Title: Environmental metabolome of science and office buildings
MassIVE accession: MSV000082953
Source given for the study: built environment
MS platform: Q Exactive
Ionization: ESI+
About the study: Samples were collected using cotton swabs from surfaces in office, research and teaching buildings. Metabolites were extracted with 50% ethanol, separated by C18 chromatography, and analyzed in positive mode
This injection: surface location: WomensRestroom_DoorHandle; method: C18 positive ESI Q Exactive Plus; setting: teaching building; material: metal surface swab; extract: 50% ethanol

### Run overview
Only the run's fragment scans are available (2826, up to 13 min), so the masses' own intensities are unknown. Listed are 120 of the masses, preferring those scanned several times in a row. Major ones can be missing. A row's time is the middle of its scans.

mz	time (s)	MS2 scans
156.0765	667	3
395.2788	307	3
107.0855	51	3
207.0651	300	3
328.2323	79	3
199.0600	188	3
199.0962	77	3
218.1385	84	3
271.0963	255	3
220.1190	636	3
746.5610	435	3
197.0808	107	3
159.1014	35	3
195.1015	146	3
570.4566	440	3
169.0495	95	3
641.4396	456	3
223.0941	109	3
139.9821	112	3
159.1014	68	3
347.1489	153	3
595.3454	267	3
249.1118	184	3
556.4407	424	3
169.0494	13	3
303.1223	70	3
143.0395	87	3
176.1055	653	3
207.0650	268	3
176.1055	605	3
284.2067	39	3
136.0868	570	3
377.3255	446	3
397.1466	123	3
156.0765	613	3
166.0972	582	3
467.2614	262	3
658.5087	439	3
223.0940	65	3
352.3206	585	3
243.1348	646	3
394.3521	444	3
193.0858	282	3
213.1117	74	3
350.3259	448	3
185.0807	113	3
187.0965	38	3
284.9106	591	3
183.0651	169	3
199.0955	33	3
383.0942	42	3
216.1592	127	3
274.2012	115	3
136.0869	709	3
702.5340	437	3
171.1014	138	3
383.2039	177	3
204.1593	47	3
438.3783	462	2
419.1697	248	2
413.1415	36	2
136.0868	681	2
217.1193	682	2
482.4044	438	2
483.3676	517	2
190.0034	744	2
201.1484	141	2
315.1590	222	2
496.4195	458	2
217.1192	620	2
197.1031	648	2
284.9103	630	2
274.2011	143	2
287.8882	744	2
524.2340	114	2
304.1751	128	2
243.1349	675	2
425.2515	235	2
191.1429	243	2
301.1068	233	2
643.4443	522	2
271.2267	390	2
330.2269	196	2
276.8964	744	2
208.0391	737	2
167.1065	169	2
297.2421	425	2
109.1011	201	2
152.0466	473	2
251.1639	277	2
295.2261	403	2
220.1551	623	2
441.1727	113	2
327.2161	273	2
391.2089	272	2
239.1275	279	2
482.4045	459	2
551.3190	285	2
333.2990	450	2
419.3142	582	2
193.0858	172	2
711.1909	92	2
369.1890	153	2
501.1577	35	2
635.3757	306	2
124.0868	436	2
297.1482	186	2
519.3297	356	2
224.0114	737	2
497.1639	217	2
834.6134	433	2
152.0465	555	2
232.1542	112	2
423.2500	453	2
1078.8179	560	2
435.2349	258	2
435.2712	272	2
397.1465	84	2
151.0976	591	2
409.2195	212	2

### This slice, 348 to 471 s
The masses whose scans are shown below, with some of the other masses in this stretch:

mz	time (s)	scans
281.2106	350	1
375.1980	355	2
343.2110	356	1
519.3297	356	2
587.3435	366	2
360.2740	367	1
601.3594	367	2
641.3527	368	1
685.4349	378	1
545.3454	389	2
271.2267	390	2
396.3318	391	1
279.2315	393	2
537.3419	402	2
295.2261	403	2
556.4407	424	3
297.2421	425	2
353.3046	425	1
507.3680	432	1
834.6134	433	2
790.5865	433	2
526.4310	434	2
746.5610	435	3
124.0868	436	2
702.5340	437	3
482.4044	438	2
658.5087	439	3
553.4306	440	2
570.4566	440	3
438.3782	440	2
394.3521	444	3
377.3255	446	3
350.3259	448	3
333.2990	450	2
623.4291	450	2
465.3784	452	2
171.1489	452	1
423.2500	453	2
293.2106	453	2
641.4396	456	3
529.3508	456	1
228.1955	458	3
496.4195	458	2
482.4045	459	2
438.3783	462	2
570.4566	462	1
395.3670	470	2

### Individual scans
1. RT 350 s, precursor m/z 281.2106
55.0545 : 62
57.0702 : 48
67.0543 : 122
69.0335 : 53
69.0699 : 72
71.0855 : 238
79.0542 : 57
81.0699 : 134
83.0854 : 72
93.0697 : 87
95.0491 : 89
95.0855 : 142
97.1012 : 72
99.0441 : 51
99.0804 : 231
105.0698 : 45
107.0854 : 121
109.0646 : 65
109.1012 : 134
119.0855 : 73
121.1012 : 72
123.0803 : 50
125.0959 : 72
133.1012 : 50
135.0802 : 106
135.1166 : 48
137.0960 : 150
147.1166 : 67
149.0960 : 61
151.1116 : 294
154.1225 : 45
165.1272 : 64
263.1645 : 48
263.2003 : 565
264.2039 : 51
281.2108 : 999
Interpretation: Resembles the [M+H]+ spectrum of FA 18:3;O (m/z 295.2268); the precursor differs by -CH2. That gives C17H28O3 ([M+H]+). Reads as one CH2 fewer (demethylated form or lower homolog). The scaffold is a hypothesis.
Annotated peaks: m/z 55.0545 C4H7+; m/z 57.0702 C4H9+; m/z 67.0543 C5H7+; m/z 69.0335 C4H5O+; m/z 69.0699 C5H9+; m/z 71.0855 C5H11+; m/z 79.0542 C6H7+; m/z 81.0699 C6H9+; m/z 83.0854 C6H11+; m/z 93.0697 C7H9+; m/z 95.0491 C6H7O+; m/z 95.0855 C7H11+; m/z 97.1012 C7H13+; m/z 99.0804 C6H11O+; m/z 105.0698 C8H9+; m/z 107.0854 C8H11+; m/z 109.0646 C7H9O+; m/z 109.1012 C8H13+; m/z 119.0855 C9H11+; m/z 133.1012 C10H13+; m/z 135.1166 C10H15+; m/z 137.0960 C9H13O+; m/z 147.1166 C11H15+; m/z 149.0960 C10H13O+; m/z 151.1116 C10H15O+; m/z 165.1272 C11H17O+; m/z 263.2003 C17H27O2+ (loss of H2O); m/z 281.2108 C17H29O3+ precursor

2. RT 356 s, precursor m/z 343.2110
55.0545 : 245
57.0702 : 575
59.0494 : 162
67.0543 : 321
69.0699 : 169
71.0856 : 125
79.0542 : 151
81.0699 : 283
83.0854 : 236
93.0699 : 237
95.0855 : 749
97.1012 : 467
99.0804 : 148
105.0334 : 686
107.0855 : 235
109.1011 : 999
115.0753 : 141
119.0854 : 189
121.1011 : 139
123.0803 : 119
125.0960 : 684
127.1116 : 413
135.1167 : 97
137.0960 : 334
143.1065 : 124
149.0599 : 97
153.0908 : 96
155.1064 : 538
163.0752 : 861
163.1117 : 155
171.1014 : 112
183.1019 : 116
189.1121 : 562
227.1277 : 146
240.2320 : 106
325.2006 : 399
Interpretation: Composition C18H31O6+; not identified further. Confidence 0.96.
Annotated peaks: m/z 55.0545 C4H7+; m/z 57.0702 C4H9+; m/z 59.0494 C3H7O+; m/z 67.0543 C5H7+; m/z 69.0699 C5H9+; m/z 71.0856 C5H11+; m/z 79.0542 C6H7+; m/z 81.0699 C6H9+; m/z 83.0854 C6H11+; m/z 93.0699 C7H9+; m/z 95.0855 C7H11+; m/z 97.1012 C7H13+; m/z 99.0804 C6H11O+; m/z 105.0334 C7H5O+; m/z 107.0855 C8H11+; m/z 109.1011 C8H13+; m/z 115.0753 C6H11O2+; m/z 119.0854 C9H11+; m/z 127.1116 C8H15O+; m/z 135.1167 C10H15+; m/z 137.0960 C9H13O+; m/z 143.1065 C8H15O2+; m/z 149.0599 C9H9O2+; m/z 153.0908 C9H13O2+; m/z 155.1064 C9H15O2+; m/z 163.0752 C10H11O2+; m/z 163.1117 C11H15O+; m/z 171.1014 C9H15O3+; m/z 183.1019 C10H15O3+; m/z 189.1121 C9H17O4+; m/z 227.1277 C12H19O4+; m/z 325.2006 C18H29O5+ (loss of H2O)

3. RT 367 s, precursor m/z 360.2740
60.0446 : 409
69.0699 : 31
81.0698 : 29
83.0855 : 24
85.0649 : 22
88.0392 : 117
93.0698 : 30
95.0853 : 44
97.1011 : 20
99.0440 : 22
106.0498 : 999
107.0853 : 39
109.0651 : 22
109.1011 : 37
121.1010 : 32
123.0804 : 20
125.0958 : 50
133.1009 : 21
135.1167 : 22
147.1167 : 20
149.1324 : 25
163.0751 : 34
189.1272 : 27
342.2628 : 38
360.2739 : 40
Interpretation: C19H38NO5+; most likely C19H37NO5 as [M+H]+. No structure assigned. Confidence 0.99. Class: Carboxylic acids and derivatives.
Annotated peaks: m/z 60.0446 C2H6NO+; m/z 88.0392 C3H6NO2+; m/z 95.0853 C7H11+; m/z 106.0498 C3H8NO3+; m/z 360.2739 C19H38NO5+ precursor

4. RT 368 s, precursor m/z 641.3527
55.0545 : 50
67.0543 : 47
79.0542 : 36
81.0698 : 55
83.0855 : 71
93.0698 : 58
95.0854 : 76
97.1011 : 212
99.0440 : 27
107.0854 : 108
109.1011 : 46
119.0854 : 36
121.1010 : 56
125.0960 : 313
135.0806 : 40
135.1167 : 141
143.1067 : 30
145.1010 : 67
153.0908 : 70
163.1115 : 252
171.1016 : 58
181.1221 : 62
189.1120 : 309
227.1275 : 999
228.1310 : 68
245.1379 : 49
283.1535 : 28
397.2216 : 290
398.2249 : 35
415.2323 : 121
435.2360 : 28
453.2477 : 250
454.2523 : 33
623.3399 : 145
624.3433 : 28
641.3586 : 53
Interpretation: Composition C33H53O12+; not identified further. Confidence 0.94.
Annotated peaks: m/z 55.0545 C4H7+; m/z 67.0543 C5H7+; m/z 81.0698 C6H9+; m/z 83.0855 C6H11+; m/z 93.0698 C7H9+; m/z 95.0854 C7H11+; m/z 97.1011 C7H13+; m/z 107.0854 C8H11+; m/z 109.1011 C8H13+; m/z 135.0806 C9H11O+; m/z 135.1167 C10H15+; m/z 145.1010 C11H13+; m/z 153.0908 C9H13O2+; m/z 163.1115 C11H15O+; m/z 171.1016 C9H15O3+; m/z 181.1221 C11H17O2+; m/z 189.1120 C9H17O4+; m/z 227.1275 C12H19O4+; m/z 245.1379 C12H21O5+; m/z 397.2216 C21H33O7+; m/z 415.2323 C21H35O8+; m/z 453.2477 C24H37O8+; m/z 623.3399 C33H51O11+ (loss of H2O); m/z 641.3586 C33H53O12+ precursor

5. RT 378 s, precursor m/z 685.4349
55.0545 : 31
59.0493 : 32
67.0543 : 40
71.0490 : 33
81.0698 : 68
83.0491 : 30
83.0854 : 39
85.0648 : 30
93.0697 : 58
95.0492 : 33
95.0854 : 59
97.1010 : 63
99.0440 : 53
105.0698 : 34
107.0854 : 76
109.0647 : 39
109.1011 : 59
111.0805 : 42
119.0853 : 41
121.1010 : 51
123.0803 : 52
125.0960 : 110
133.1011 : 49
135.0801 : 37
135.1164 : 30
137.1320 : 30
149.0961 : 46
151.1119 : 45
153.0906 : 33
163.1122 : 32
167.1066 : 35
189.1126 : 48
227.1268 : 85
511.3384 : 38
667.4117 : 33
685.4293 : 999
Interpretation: Low-mass fragments fit 167.1066 C10H15O2+, 151.1119 C10H15O+, 149.0961 C10H13O+, 137.1320 C10H17+, 135.1164 C10H15+, 135.0801 C9H11O+, 133.1011 C10H13+, 119.0853 C9H11+, 111.0805 C7H11O+, 109.1011 C8H13+, 109.0647 C7H9O+, 107.0854 C8H11+, 105.0698 C8H9+, 99.0440 C5H7O2+, 97.1010 C7H13+, 95.0854 C7H11+, 95.0492 C6H7O+, 93.0697 C7H9+, 85.0648 C5H9O+, 83.0854 C6H11+, 83.0491 C5H7O+, 81.0698 C6H9+, 71.0490 C4H7O+, 67.0543 C5H7+, 59.0493 C3H7O+, 55.0545 C4H7+. Formula candidates: C33H65O14+, score 0.40; C42H63NaO4P+, score 0.08.

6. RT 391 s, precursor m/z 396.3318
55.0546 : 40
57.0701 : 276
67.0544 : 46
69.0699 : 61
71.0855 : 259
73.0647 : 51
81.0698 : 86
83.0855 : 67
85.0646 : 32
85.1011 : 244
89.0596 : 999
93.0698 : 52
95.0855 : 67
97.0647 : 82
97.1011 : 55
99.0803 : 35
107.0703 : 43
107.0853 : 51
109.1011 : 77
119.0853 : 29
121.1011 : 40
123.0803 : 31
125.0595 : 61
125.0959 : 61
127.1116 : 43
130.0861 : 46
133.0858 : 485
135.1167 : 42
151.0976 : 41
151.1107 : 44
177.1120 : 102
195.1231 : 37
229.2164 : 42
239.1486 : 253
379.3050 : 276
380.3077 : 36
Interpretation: C20H46NO6+; most likely C20H42O6 as [M+NH4]+. No structure assigned. Confidence 0.98. Class: Organooxygen compounds.
Chance of each structure for C20H42O6 [M+NH4]+: 2-[2-[2-[2-(2-decoxyethoxy)ethoxy]ethoxy]ethoxy]ethanol, CCCCCCCCCCOCCOCCOCCOCCOCCO: 0.42; CCCCCCC(C)CCOCCOCCOCCOCCOCCO: 0.03; other: 0.55
Annotated peaks: m/z 57.0701 C4H9+; m/z 67.0544 C5H7+; m/z 69.0699 C5H9+; m/z 71.0855 C5H11+; m/z 73.0647 C4H9O+; m/z 81.0698 C6H9+; m/z 83.0855 C6H11+; m/z 85.1011 C6H13+; m/z 89.0596 C4H9O2+; m/z 93.0698 C7H9+; m/z 95.0855 C7H11+; m/z 97.0647 C6H9O+; m/z 97.1011 C7H13+; m/z 107.0703 C4H11O3+; m/z 107.0853 C8H11+; m/z 109.1011 C8H13+; m/z 125.0595 C7H9O2+; m/z 127.1116 C8H15O+; m/z 133.0858 C6H13O3+; m/z 135.1167 C10H15+; m/z 151.1107 C10H15O+; m/z 177.1120 C8H17O4+; m/z 239.1486 C10H23O6+; m/z 379.3050 C20H43O6+ (loss of NH3)

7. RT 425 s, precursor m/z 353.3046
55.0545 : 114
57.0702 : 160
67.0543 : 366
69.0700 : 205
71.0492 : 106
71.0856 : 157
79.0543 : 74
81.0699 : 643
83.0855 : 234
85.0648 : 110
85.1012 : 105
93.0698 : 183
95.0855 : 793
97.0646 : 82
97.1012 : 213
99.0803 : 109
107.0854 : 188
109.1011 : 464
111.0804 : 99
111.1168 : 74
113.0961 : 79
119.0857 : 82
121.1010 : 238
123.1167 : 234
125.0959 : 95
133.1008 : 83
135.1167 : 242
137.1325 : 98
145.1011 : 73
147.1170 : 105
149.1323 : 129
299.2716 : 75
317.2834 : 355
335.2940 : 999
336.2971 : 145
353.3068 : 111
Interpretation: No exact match. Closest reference: FA 18:1 ([M+H]+ 283.2632), shifted by +70.0419 (+C4H6O). So [M+H]+ of C22H40O3. Treat the relationship as a lead only.
Annotated peaks: m/z 55.0545 C4H7+; m/z 57.0702 C4H9+; m/z 67.0543 C5H7+; m/z 69.0700 C5H9+; m/z 71.0492 C4H7O+; m/z 71.0856 C5H11+; m/z 79.0543 C6H7+; m/z 81.0699 C6H9+; m/z 83.0855 C6H11+; m/z 85.0648 C5H9O+; m/z 85.1012 C6H13+; m/z 93.0698 C7H9+; m/z 95.0855 C7H11+; m/z 97.0646 C6H9O+; m/z 97.1012 C7H13+; m/z 99.0803 C6H11O+; m/z 107.0854 C8H11+; m/z 109.1011 C8H13+; m/z 111.0804 C7H11O+; m/z 111.1168 C8H15+; m/z 113.0961 C7H13O+; m/z 119.0857 C9H11+; m/z 123.1167 C9H15+; m/z 133.1008 C10H13+; m/z 135.1167 C10H15+; m/z 137.1325 C10H17+; m/z 147.1170 C11H15+; m/z 149.1323 C11H17+; m/z 317.2834 C22H37O+ (loss of 2 H2O); m/z 335.2940 C22H39O2+ (loss of H2O); m/z 353.3068 C22H41O3+ precursor

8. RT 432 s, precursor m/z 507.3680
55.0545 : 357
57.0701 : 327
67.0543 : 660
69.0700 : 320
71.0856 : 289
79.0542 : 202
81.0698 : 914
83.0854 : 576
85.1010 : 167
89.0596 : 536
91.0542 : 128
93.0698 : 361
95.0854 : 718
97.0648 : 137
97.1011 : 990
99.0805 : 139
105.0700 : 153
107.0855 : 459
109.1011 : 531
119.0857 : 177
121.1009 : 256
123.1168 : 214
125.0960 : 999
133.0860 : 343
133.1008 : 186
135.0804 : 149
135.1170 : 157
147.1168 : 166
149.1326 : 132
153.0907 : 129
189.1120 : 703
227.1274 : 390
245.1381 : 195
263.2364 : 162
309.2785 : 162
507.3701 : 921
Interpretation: Composition C30H51O6+; not identified further. Confidence 0.98.
Annotated peaks: m/z 55.0545 C4H7+; m/z 57.0701 C4H9+; m/z 67.0543 C5H7+; m/z 69.0700 C5H9+; m/z 71.0856 C5H11+; m/z 79.0542 C6H7+; m/z 81.0698 C6H9+; m/z 83.0854 C6H11+; m/z 85.1010 C6H13+; m/z 91.0542 C7H7+; m/z 93.0698 C7H9+; m/z 95.0854 C7H11+; m/z 97.0648 C6H9O+; m/z 97.1011 C7H13+; m/z 99.0805 C6H11O+; m/z 105.0700 C8H9+; m/z 107.0855 C8H11+; m/z 109.1011 C8H13+; m/z 119.0857 C9H11+; m/z 123.1168 C9H15+; m/z 133.1008 C10H13+; m/z 135.0804 C9H11O+; m/z 135.1170 C10H15+; m/z 147.1168 C11H15+; m/z 149.1326 C11H17+; m/z 153.0907 C9H13O2+; m/z 189.1120 C9H17O4+; m/z 227.1274 C12H19O4+; m/z 245.1381 C12H21O5+; m/z 263.2364 C18H31O+; m/z 309.2785 C20H37O2+; m/z 507.3701 C30H51O6+ precursor

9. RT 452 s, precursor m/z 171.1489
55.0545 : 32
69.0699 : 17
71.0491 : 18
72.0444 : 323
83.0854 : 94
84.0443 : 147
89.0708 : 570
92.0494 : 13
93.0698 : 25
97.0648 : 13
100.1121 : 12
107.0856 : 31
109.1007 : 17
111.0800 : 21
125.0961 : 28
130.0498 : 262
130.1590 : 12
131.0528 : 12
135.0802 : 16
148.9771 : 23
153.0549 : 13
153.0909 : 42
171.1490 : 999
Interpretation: C9H19N2O+; most likely C9H18N2O as [M+H]+. No structure assigned. Confidence 0.93.
Chance of each structure for C9H18N2O [M+H]+: 3-Cyclohexyl-1,1-dimethylurea, CN(C)C(=O)NC1CCCCC1: 0.14; other: 0.86
Annotated peaks: m/z 55.0545 C4H7+; m/z 72.0444 C3H6NO+ (loss of C6H13N); m/z 83.0854 C6H11+ (loss of C3H8N2O); m/z 84.0443 C4H6NO+ (loss of C5H13N); m/z 89.0708 C3H9N2O+ (loss of C6H10); m/z 93.0698 C7H9+; m/z 107.0856 C8H11+; m/z 171.1490 C9H19N2O+ precursor

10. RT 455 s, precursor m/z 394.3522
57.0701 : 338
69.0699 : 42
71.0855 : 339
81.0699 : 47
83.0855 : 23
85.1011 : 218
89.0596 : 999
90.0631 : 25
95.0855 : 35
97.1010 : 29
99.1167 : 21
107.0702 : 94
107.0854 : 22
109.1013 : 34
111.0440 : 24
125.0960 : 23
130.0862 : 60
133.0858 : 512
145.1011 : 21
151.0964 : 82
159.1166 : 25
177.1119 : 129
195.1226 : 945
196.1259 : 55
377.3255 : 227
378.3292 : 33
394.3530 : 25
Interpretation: C21H48NO5+; most likely C21H44O5 as [M+NH4]+. No structure assigned. Confidence 0.99. Class: Organooxygen compounds.
Annotated peaks: m/z 57.0701 C4H9+; m/z 69.0699 C5H9+; m/z 71.0855 C5H11+; m/z 81.0699 C6H9+; m/z 85.1011 C6H13+; m/z 107.0702 C4H11O3+; m/z 151.0964 C6H15O4+; m/z 195.1226 C8H19O5+; m/z 377.3255 C21H45O5+ (loss of NH3); m/z 394.3530 C21H48NO5+ precursor

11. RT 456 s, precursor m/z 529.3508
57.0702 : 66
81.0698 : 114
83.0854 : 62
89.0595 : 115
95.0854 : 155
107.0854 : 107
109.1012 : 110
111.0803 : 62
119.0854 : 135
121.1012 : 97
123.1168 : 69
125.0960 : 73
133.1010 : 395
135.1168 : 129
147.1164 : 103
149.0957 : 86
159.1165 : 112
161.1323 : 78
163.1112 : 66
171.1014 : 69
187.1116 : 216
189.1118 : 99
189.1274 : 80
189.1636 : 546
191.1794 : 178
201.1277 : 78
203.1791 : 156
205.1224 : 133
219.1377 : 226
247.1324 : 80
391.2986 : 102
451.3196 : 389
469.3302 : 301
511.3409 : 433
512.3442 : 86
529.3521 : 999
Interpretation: Level 4: C32H49O6+.
Annotated peaks: m/z 57.0702 C4H9+; m/z 81.0698 C6H9+; m/z 83.0854 C6H11+; m/z 95.0854 C7H11+; m/z 107.0854 C8H11+; m/z 109.1012 C8H13+; m/z 111.0803 C7H11O+; m/z 119.0854 C9H11+; m/z 123.1168 C9H15+; m/z 133.1010 C10H13+; m/z 135.1168 C10H15+; m/z 147.1164 C11H15+; m/z 149.0957 C10H13O+; m/z 159.1165 C12H15+; m/z 161.1323 C12H17+; m/z 163.1112 C11H15O+; m/z 171.1014 C9H15O3+; m/z 187.1116 C13H15O+; m/z 189.1118 C9H17O4+; m/z 189.1274 C13H17O+; m/z 189.1636 C14H21+; m/z 191.1794 C14H23+; m/z 201.1277 C14H17O+; m/z 203.1791 C15H23+; m/z 205.1224 C13H17O2+; m/z 219.1377 C14H19O2+; m/z 247.1324 C15H19O3+; m/z 391.2986 C28H39O+; m/z 451.3196 C30H43O3+ (loss of C2H6O3); m/z 469.3302 C30H45O4+ (loss of C2H4O2); m/z 511.3409 C32H47O5+ (loss of H2O); m/z 529.3521 C32H49O6+ precursor

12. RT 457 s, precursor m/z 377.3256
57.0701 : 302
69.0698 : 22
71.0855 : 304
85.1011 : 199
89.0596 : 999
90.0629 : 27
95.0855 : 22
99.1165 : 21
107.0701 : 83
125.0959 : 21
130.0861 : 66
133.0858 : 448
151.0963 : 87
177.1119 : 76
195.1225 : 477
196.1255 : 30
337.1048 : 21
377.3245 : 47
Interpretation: Appears at about the same time as scan 10, and the two masses fit one molecule, C21H44O5, as [M+NH4]+ there and [M+H]+ here. [M+H]+ of C21H44O5; a weak lead is 2-[2-[2-(2-tridecoxyethoxy)ethoxy]ethoxy]ethanol, CCCCCCCCCCCCCOCCOCCOCCOCCO or something close to it. Confidence 0.58. Class: Organooxygen compounds.
Annotated peaks: m/z 57.0701 C4H9+; m/z 71.0855 C5H11+; m/z 85.1011 C6H13+; m/z 107.0701 C4H11O3+; m/z 151.0963 C6H15O4+; m/z 195.1225 C8H19O5+; m/z 377.3245 C21H45O5+ precursor

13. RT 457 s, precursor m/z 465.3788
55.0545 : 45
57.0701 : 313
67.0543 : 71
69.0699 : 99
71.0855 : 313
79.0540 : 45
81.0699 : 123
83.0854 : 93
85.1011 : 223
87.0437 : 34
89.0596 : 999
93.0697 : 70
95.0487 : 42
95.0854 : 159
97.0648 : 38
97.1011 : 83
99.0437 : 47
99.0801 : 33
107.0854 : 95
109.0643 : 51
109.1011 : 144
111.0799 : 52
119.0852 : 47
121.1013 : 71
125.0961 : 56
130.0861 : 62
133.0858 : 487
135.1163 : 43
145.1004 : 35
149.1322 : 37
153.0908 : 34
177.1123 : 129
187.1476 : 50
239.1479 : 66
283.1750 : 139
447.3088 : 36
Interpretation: C25H53O7+; most likely C25H52O7 as [M+H]+. No structure assigned. Confidence 0.92. Class: Organooxygen compounds.
Annotated peaks: m/z 55.0545 C4H7+; m/z 57.0701 C4H9+; m/z 67.0543 C5H7+; m/z 69.0699 C5H9+; m/z 71.0855 C5H11+; m/z 79.0540 C6H7+; m/z 81.0699 C6H9+; m/z 83.0854 C6H11+; m/z 85.1011 C6H13+; m/z 93.0697 C7H9+; m/z 95.0487 C6H7O+; m/z 95.0854 C7H11+; m/z 97.1011 C7H13+; m/z 99.0437 C5H7O2+; m/z 107.0854 C8H11+; m/z 109.0643 C7H9O+; m/z 109.1011 C8H13+; m/z 111.0799 C7H11O+; m/z 119.0852 C9H11+; m/z 135.1163 C10H15+; m/z 187.1476 C14H19+; m/z 239.1479 C10H23O6+; m/z 283.1750 C12H27O7+

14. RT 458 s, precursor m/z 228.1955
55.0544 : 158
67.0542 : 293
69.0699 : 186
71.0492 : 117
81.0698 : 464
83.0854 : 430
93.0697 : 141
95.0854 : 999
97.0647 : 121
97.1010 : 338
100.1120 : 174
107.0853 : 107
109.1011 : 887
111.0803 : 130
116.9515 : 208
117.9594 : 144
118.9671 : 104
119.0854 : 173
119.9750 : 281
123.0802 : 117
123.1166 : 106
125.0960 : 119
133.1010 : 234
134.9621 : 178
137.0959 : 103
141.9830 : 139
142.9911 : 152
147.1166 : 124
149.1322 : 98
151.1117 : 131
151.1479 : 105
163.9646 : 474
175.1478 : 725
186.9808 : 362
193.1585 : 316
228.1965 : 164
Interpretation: Composition C13H26NO2+; not identified further. Confidence 0.99.
Annotated peaks: m/z 55.0544 C4H7+; m/z 67.0542 C5H7+; m/z 69.0699 C5H9+; m/z 71.0492 C4H7O+; m/z 81.0698 C6H9+; m/z 83.0854 C6H11+; m/z 93.0697 C7H9+; m/z 95.0854 C7H11+; m/z 97.0647 C6H9O+; m/z 97.1010 C7H13+; m/z 100.1120 C6H14N+; m/z 107.0853 C8H11+; m/z 109.1011 C8H13+; m/z 111.0803 C7H11O+; m/z 119.0854 C9H11+; m/z 123.1166 C9H15+; m/z 133.1010 C10H13+; m/z 147.1166 C11H15+; m/z 149.1322 C11H17+; m/z 151.1117 C10H15O+; m/z 151.1479 C11H19+ (loss of C2H7NO2); m/z 175.1478 C13H19+ (loss of 2 H2O + NH3); m/z 193.1585 C13H21O+ (loss of H2O + NH3); m/z 228.1965 C13H26NO2+ precursor

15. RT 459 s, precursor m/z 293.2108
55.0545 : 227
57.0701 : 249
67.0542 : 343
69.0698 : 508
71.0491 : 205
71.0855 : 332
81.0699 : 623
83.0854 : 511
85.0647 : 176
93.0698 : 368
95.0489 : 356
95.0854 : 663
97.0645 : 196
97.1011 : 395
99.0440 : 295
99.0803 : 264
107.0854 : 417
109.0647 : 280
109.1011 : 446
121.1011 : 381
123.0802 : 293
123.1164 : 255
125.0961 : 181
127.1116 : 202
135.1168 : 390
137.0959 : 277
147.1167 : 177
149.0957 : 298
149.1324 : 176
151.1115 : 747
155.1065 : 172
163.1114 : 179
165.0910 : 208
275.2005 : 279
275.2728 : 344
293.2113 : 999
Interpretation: Composition C18H29O3+; not identified further. Confidence 1.00.
Annotated peaks: m/z 55.0545 C4H7+; m/z 57.0701 C4H9+; m/z 67.0542 C5H7+; m/z 69.0698 C5H9+; m/z 71.0491 C4H7O+; m/z 71.0855 C5H11+; m/z 81.0699 C6H9+; m/z 83.0854 C6H11+; m/z 85.0647 C5H9O+; m/z 93.0698 C7H9+; m/z 95.0489 C6H7O+; m/z 95.0854 C7H11+; m/z 97.0645 C6H9O+; m/z 97.1011 C7H13+; m/z 99.0440 C5H7O2+; m/z 99.0803 C6H11O+; m/z 107.0854 C8H11+; m/z 109.0647 C7H9O+; m/z 109.1011 C8H13+; m/z 123.1164 C9H15+; m/z 127.1116 C8H15O+; m/z 135.1168 C10H15+; m/z 137.0959 C9H13O+; m/z 147.1167 C11H15+; m/z 149.0957 C10H13O+; m/z 149.1324 C11H17+; m/z 151.1115 C10H15O+; m/z 155.1065 C9H15O2+; m/z 163.1114 C11H15O+; m/z 165.0910 C10H13O2+; m/z 275.2005 C18H27O2+ (loss of H2O); m/z 293.2113 C18H29O3+ precursor

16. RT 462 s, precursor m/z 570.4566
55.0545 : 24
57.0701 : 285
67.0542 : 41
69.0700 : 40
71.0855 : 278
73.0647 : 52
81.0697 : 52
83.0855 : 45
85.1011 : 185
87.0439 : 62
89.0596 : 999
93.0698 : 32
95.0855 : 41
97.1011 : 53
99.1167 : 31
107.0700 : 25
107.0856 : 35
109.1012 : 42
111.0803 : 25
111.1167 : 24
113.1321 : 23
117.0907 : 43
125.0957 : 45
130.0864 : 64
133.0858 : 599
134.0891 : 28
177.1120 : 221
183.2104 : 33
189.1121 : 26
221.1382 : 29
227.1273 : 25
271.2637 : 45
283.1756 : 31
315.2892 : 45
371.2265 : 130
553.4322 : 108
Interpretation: Composition C29H64NO9+; not identified further. Confidence 1.00. Class: Organooxygen compounds.
Annotated peaks: m/z 57.0701 C4H9+; m/z 67.0542 C5H7+; m/z 69.0700 C5H9+; m/z 71.0855 C5H11+; m/z 73.0647 C4H9O+; m/z 81.0697 C6H9+; m/z 83.0855 C6H11+; m/z 85.1011 C6H13+; m/z 87.0439 C4H7O2+; m/z 89.0596 C4H9O2+; m/z 95.0855 C7H11+; m/z 97.1011 C7H13+; m/z 109.1012 C8H13+; m/z 117.0907 C6H13O2+; m/z 133.0858 C6H13O3+; m/z 177.1120 C8H17O4+; m/z 271.2637 C17H35O2+; m/z 371.2265 C16H35O9+; m/z 553.4322 C29H61O9+ (loss of NH3)

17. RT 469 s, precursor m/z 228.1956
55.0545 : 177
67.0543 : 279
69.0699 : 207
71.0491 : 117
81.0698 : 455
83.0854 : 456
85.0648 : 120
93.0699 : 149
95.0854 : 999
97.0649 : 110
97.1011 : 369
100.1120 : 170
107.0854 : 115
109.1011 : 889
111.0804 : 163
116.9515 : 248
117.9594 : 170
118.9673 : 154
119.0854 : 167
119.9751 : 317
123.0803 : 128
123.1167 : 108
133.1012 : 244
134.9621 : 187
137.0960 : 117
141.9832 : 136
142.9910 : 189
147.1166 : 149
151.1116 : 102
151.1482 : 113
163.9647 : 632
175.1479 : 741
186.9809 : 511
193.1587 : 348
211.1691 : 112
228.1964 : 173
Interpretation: Composition C13H26NO2+; not identified further. Confidence 0.99.
Annotated peaks: m/z 55.0545 C4H7+; m/z 67.0543 C5H7+; m/z 69.0699 C5H9+; m/z 71.0491 C4H7O+; m/z 81.0698 C6H9+; m/z 83.0854 C6H11+; m/z 85.0648 C5H9O+; m/z 93.0699 C7H9+; m/z 95.0854 C7H11+; m/z 97.0649 C6H9O+; m/z 97.1011 C7H13+; m/z 100.1120 C6H14N+; m/z 107.0854 C8H11+; m/z 109.1011 C8H13+; m/z 111.0804 C7H11O+; m/z 119.0854 C9H11+; m/z 123.1167 C9H15+; m/z 133.1012 C10H13+; m/z 147.1166 C11H15+; m/z 151.1116 C10H15O+; m/z 151.1482 C11H19+ (loss of C2H7NO2); m/z 175.1479 C13H19+ (loss of 2 H2O + NH3); m/z 193.1587 C13H21O+ (loss of H2O + NH3); m/z 211.1691 C13H23O2+ (loss of NH3); m/z 228.1964 C13H26NO2+ precursor

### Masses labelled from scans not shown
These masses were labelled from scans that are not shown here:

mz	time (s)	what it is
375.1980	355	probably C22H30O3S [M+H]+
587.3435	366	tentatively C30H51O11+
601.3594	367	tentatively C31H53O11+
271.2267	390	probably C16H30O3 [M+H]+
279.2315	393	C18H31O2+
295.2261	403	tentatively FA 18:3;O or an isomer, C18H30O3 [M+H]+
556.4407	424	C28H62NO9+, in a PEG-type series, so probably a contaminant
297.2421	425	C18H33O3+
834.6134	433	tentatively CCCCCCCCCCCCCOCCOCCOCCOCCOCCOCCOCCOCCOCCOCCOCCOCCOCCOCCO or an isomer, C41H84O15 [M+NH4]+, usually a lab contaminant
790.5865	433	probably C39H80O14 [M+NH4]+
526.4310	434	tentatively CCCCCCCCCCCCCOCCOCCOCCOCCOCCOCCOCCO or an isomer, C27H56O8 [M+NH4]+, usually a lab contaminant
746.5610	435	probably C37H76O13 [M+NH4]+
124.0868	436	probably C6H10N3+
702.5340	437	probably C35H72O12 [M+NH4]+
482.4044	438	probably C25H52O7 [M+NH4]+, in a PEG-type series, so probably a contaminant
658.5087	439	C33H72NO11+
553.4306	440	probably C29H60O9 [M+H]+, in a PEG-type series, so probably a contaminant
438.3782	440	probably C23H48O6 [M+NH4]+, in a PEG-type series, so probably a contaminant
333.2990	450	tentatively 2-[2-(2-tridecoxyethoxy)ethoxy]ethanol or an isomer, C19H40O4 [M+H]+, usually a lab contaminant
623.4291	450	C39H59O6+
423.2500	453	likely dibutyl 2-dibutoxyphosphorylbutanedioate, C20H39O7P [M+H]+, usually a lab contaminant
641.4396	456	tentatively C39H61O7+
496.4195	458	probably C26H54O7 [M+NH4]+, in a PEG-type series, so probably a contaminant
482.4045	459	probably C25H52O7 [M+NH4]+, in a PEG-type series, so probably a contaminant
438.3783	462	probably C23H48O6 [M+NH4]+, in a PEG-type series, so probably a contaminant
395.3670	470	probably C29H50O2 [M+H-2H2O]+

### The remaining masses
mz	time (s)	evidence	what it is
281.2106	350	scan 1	probably C17H28O3 [M+H]+
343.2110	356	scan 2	C18H31O6+
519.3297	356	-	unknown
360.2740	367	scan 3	probably C19H37NO5 [M+H]+
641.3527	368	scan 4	C33H53O12+
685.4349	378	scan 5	unknown
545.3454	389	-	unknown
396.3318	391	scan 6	probably C20H42O6 [M+NH4]+
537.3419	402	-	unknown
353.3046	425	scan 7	probably C22H40O3 [M+H]+
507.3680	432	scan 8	C30H51O6+
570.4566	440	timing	probably [M+NH4]+ of the molecule that gives 553.4306 (C29H60O9), in a PEG-type series, so probably a contaminant
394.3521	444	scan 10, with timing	probably [M+NH4]+ of the molecule that gives 377.3255 (C21H44O5), usually a lab contaminant
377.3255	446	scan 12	tentatively 2-[2-[2-(2-tridecoxyethoxy)ethoxy]ethoxy]ethanol or an isomer, C21H44O5 [M+H]+, usually a lab contaminant
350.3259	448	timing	probably [M+NH4]+ of the molecule that gives 333.2990 (tentatively 2-[2-(2-tridecoxyethoxy)ethoxy]ethanol or an isomer), usually a lab contaminant
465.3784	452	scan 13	probably C25H52O7 [M+H]+, in a PEG-type series, so probably a contaminant
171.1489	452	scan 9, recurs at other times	probably C9H18N2O [M+H]+ (perhaps background, or a peak's tail)
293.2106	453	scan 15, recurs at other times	C18H29O3+ (perhaps background, or a peak's tail)
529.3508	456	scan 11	C32H49O6+
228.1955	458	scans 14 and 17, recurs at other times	C13H26NO2+ (perhaps background, or a peak's tail)
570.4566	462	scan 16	C29H64NO9+, in a PEG-type series, so probably a contaminant

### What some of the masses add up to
- At 440 s, 2 masses probably come from one molecule, C29H60O9, in a PEG-type series, so probably a contaminant: 553.4306 [M+H]+ and 570.4566 [M+NH4]+.
- At 446 s, 2 masses probably come from one molecule, tentatively 2-[2-[2-(2-tridecoxyethoxy)ethoxy]ethoxy]ethanol or an isomer (C21H44O5), usually a lab contaminant: 377.3255 [M+H]+ and 394.3521 [M+NH4]+.
- At 450 s, 2 masses probably come from one molecule, tentatively 2-[2-(2-tridecoxyethoxy)ethoxy]ethanol or an isomer (C19H40O4), usually a lab contaminant: 333.2990 [M+H]+ and 350.3259 [M+NH4]+.